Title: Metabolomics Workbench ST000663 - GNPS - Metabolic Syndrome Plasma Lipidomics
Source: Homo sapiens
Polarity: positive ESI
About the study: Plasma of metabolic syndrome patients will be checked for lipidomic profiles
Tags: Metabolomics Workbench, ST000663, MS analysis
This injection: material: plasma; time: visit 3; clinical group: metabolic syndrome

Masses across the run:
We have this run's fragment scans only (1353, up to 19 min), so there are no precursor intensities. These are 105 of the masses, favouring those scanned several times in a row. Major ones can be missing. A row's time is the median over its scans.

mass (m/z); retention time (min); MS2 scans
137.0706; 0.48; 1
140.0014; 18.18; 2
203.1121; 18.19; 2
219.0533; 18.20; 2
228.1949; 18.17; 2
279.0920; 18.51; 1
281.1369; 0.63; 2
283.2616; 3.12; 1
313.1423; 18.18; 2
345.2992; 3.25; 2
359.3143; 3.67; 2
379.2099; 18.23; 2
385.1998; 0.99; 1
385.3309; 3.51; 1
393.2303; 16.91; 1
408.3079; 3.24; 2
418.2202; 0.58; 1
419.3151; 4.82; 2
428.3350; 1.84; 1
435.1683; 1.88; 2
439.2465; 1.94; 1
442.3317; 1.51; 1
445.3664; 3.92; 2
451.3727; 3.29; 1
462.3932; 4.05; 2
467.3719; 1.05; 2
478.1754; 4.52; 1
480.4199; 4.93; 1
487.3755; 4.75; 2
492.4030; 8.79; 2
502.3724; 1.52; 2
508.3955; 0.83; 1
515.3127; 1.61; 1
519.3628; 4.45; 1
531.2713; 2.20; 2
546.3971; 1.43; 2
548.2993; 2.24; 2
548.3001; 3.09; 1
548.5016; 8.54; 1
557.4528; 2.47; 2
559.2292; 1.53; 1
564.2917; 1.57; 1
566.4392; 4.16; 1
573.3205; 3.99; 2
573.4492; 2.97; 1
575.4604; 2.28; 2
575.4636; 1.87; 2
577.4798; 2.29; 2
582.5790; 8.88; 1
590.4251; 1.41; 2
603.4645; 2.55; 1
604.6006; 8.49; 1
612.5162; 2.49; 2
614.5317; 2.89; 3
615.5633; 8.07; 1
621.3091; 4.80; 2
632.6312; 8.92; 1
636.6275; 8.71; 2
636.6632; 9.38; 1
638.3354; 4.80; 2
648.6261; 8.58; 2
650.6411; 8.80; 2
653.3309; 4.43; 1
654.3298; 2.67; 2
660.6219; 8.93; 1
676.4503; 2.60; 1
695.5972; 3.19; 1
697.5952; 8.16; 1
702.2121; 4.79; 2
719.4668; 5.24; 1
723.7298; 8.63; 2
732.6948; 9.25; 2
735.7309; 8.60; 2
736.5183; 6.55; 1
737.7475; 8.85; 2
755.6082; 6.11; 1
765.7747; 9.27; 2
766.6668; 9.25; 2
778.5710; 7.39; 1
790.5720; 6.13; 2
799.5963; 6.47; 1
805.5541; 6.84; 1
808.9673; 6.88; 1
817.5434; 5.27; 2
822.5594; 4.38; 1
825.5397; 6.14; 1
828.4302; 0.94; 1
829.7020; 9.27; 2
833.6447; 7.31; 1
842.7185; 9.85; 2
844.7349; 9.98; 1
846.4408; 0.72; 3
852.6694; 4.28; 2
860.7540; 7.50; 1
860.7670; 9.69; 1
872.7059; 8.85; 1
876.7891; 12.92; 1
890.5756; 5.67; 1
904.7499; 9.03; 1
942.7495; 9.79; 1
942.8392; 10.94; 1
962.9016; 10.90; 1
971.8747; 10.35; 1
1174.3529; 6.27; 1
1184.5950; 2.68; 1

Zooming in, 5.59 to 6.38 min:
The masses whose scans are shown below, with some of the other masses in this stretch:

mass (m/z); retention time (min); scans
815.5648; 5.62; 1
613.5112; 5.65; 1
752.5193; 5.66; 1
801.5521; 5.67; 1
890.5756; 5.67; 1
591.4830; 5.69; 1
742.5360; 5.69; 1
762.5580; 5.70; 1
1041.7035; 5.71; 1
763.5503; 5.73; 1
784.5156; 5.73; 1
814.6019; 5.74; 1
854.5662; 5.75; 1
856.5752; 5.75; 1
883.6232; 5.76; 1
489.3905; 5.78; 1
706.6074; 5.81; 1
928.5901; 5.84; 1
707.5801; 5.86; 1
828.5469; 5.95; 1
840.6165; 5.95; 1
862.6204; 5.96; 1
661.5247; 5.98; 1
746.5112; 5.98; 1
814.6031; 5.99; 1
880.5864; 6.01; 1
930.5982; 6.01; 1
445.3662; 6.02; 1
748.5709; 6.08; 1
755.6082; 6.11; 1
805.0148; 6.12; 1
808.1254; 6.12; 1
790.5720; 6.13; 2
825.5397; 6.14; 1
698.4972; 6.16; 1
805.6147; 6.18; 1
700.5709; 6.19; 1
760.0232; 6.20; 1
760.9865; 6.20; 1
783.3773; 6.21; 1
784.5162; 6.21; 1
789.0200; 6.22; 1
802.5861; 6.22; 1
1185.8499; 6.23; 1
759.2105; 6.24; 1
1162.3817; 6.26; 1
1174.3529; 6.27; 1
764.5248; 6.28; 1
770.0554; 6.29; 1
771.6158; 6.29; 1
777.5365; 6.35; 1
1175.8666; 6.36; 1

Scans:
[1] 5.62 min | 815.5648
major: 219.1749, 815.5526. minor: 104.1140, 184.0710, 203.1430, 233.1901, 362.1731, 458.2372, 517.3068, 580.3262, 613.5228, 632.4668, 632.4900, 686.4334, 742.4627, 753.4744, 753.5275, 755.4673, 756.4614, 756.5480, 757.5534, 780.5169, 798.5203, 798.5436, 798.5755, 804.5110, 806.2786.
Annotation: Best ion formula, uncertain: C49H75N4O6+.
Peaks:
- 184.0710 = C7H10N3O3+
- 203.1430 = C14H19O+
- 219.1749 = C15H23O+
- 233.1901 = C16H25O+
- 517.3068 = C32H41N2O4+
- 753.5275 = C47H69N4O4+
- 757.5534 = C48H73N2O5+
- 798.5436 = C49H72N3O6+

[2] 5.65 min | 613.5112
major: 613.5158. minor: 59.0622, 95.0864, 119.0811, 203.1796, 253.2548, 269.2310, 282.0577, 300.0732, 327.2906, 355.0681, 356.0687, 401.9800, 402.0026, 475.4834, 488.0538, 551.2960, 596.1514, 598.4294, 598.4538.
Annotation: Small ions: 119.0811 C4H11N2O2+, 95.0864 C7H11+.

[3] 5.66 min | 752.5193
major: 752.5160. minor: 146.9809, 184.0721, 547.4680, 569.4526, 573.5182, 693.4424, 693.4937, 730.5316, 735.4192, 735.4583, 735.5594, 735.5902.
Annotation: Likely formula C40H76NO8P ([M+Na]+, ion C40H76NNaO8P+). Class: Glycerophospholipids.
Peaks:
- 146.9809 = C2H5NaO4P+
- 547.4680 = C33H64NaO4+
- 693.4424 = C37H67NaO8P+
- 752.5160 = precursor

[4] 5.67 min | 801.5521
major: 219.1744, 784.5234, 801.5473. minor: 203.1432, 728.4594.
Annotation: Tentatively Irganox 3114, CC(C)(C)c1cc(Cn2c(=O)n(Cc3cc(C(C)(C)C)c(O)c(C(C)(C)C)c3)c(=O)n(Cc3cc(C(C)(C)C)c(O)c(C(C)(C)C)c3)c2=O)cc(C(C)(C)C)c1O (C48H69N3O6, [M+NH4]+).
Peaks:
- 203.1432 = C14H19O+
- 219.1744 = C15H23O+
- 728.4594 = C44H62N3O6+
- 784.5234 = C48H70N3O6+
- 801.5473 = precursor
Chance of each structure for C48H69N3O6 [M+NH4]+:
- Irganox 3114, CC(C)(C)c1cc(Cn2c(=O)n(Cc3cc(C(C)(C)C)c(O)c(C(C)(C)C)c3)c(=O)n(Cc3cc(C(C)(C)C)c(O)c(C(C)(C)C)c3)c2=O)cc(C(C)(C)C)c1O (0.66)
- not listed (0.34)

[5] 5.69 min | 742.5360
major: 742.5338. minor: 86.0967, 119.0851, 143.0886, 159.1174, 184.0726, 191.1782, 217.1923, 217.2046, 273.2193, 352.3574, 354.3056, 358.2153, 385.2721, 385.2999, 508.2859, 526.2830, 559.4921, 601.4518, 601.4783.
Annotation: Best ion formula, uncertain: C41H77NO8P+.
Peaks:
- 184.0726 = C5H15NO4P+
- 352.3574 = C23H46NO+
- 601.4783 = C38H66O3P+
- 742.5338 = precursor

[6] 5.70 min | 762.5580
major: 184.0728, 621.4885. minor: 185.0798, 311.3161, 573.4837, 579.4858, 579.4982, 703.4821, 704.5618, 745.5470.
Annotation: A weak lead: PS O-35:1, C41H80NO9P, [M+H]+.
Peaks:
- 184.0728 = C5H15NO4P+
- 579.4982 = C36H67O5+
- 621.4885 = C34H70O7P+
- 704.5618 = C39H79NO7P+

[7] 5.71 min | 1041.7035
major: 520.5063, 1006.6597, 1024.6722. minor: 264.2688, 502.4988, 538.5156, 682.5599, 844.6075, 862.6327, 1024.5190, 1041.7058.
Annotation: Likely formula C52H97NO18 ([M+NH4]+, ion C52H101N2O18+).

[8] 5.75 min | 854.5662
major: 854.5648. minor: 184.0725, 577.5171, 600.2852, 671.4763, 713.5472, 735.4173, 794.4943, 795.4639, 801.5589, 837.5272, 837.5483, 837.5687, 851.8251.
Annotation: Fragments are those of a phosphatidylcholine. Mass fits PC 42:10, C50H80NO8P, as [M+H]+.
Peaks:
- 184.0725 = C5H15NO4P+
- 577.5171 = C37H69O4+
- 837.5483 = C50H78O8P+
- 854.5648 = precursor

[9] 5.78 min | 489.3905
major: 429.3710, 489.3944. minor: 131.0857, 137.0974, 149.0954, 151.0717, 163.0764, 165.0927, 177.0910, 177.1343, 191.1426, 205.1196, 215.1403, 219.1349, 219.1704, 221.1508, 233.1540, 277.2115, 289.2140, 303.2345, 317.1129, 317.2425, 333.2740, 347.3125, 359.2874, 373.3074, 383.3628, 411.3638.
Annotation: Best ion formula, uncertain: C31H53O4+. A better scan would help confirm this.
Peaks:
- 131.0857 = C10H11+
- 149.0954 = C10H13O+
- 177.0910 = C11H13O2+
- 233.1540 = C15H21O2+
- 411.3638 = C29H47O+
- 429.3710 = C29H49O2+
- 489.3944 = precursor

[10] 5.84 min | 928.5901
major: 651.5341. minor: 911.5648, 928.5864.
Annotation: A weak lead: PI 40:6, C49H83O13P, [M+NH4]+.
Peaks:
- 911.5648 = C49H84O13P+
- 928.5864 = precursor

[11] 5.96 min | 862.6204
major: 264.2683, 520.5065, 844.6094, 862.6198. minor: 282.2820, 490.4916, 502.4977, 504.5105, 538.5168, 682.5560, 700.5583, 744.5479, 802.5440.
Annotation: A weak lead: Hex2Cer 34:1;O2, C46H87NO13, [M+H]+.
Peaks:
- 264.2683 = C18H34N+
- 502.4977 = C34H64NO+
- 520.5065 = C34H66NO2+
- 538.5168 = C34H68NO3+
- 844.6094 = C46H86NO12+
- 862.6198 = precursor

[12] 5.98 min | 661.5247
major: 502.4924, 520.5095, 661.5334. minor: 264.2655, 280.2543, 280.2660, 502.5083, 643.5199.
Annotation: Likely the lipid PE-Cer 34:1;O2 (C36H73N2O6P, [M+H]+).
Peaks:
- 520.5095 = C34H66NO2+
- 643.5199 = C36H72N2O5P+
- 661.5334 = precursor

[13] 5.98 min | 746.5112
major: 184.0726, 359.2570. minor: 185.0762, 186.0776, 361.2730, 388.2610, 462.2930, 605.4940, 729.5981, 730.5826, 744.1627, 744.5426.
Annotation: Formula only (level 4): ion C43H73NO7P+; adduct uncertain.
Peaks:
- 184.0726 = C5H15NO4P+
- 359.2570 = C23H35O3+
- 388.2610 = C20H39NO4P+
- 605.4940 = C41H65O3+

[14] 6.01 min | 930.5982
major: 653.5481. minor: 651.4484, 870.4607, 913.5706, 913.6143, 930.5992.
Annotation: Fragments are those of a phosphatidylinositol. Mass fits PI 40:5, C49H85O13P, as [M+NH4]+. Sum composition; the individual chains are not resolved.

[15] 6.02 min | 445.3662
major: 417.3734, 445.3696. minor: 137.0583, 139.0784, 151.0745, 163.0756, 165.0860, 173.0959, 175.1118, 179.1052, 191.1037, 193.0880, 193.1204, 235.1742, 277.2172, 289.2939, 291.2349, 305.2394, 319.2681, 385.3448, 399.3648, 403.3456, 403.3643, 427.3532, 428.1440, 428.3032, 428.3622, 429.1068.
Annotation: The ion is C29H49O3+. A better scan would help confirm this.

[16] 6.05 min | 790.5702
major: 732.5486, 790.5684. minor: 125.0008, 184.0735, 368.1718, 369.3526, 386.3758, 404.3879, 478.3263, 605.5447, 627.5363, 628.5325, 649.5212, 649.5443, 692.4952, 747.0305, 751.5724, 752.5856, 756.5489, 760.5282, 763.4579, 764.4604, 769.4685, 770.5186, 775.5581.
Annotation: [M+H]+ of PC O-38:7, C46H80NO7P (rule-based lipid annotation). Sum composition; the individual chains are not resolved.
Peaks:
- 184.0735 = C5H15NO4P+
- 369.3526 = C27H45+
- 404.3879 = C27H50NO+
- 627.5363 = C41H71O4+
- 628.5325 = C40H70NO4+
- 649.5212 = C43H69O4+
- 732.5486 = C44H77O6P+•
- 790.5684 = precursor

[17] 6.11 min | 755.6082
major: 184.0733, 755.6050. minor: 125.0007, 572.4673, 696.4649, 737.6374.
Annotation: Likely formula C43H83N2O6P ([M+H]+, ion C43H84N2O6P+). A better scan would help confirm this.
Peaks:
- 184.0733 = C5H15NO4P+
- 755.6050 = precursor

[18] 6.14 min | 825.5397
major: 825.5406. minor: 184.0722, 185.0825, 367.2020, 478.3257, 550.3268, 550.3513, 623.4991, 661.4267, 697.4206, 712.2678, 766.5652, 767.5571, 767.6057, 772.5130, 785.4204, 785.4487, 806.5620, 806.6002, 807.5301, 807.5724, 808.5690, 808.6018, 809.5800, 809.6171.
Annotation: Best ion formula, uncertain: C47H79NaO8P+. Another ion of the same compound would help confirm this.

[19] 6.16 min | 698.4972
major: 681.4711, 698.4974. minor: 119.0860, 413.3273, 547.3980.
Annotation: Best ion formula, uncertain: C42H68NO7+.
Peaks:
- 119.0860 = C9H11+
- 547.3980 = C33H55O6+
- 681.4711 = C42H65O7+
- 698.4974 = precursor
Chance of each structure for C42H64O7 [M+NH4]+:
- CCCCCCCCCCCCCCCCCC(=O)OCC(O)C1OC(c2ccc(C)c(C)c2)OC2COC(c3ccc(C)c(C)c3)OC21 (0.14)
- not listed (0.86)

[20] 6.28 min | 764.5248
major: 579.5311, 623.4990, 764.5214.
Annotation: The ion is C43H75NO8P+.

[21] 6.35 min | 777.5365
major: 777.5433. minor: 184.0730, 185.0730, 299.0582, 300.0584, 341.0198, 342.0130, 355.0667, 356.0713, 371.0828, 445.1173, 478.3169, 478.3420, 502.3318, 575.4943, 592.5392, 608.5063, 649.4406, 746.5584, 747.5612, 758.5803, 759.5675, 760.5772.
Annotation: Likely formula C40H74NO10P ([M+NH4]+, ion C40H78N2O10P+).
Peaks:
- 184.0730 = C5H15NO4P+
- 299.0582 = C15H12N2O3P+
- 502.3318 = C26H49NO6P+
- 592.5392 = C34H75NO4P+
- 649.4406 = C34H66O9P+
- 777.5433 = precursor

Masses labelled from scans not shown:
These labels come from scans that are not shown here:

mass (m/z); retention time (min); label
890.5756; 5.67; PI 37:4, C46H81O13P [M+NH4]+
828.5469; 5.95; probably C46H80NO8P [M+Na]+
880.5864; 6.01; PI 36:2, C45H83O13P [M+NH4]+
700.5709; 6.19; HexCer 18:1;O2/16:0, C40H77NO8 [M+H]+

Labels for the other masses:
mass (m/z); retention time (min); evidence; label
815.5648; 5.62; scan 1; tentatively C49H75N4O6+
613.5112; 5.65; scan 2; no label
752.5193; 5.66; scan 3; probably C40H76NO8P [M+Na]+
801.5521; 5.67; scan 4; tentatively Irganox 3114, C48H69N3O6 [M+NH4]+, usually a lab contaminant
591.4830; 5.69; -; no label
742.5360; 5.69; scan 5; tentatively C41H77NO8P+
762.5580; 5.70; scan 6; tentatively PS O-35:1, C41H80NO9P [M+H]+
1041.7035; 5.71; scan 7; probably C52H97NO18 [M+NH4]+
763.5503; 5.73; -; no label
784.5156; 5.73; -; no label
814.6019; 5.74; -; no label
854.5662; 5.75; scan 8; PC 42:10, C50H80NO8P [M+H]+
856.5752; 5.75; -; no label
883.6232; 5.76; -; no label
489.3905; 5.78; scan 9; tentatively C31H53O4+
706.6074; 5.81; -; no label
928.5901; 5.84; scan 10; tentatively PI 40:6, C49H83O13P [M+NH4]+
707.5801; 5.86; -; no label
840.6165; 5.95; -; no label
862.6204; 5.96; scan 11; tentatively Hex2Cer 34:1;O2, C46H87NO13 [M+H]+
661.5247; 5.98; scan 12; likely PE-Cer 34:1;O2, C36H73N2O6P [M+H]+
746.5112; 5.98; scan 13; C43H73NO7P+
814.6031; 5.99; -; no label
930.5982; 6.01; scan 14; PI 40:5, C49H85O13P [M+NH4]+
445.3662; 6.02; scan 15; probably C29H49O3+
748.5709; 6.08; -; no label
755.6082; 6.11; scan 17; probably C43H83N2O6P [M+H]+
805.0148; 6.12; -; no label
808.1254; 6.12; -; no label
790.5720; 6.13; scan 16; PC O-38:7, C46H80NO7P [M+H]+
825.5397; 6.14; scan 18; tentatively C47H79NaO8P+
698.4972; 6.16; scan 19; tentatively C42H68NO7+
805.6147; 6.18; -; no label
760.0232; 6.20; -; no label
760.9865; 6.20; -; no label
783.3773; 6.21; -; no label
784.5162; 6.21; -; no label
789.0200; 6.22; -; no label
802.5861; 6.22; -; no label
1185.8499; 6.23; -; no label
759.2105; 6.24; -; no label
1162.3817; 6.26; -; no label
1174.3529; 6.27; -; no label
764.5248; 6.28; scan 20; probably C43H75NO8P+
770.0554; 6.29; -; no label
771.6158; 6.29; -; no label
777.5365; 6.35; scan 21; probably C40H74NO10P [M+NH4]+
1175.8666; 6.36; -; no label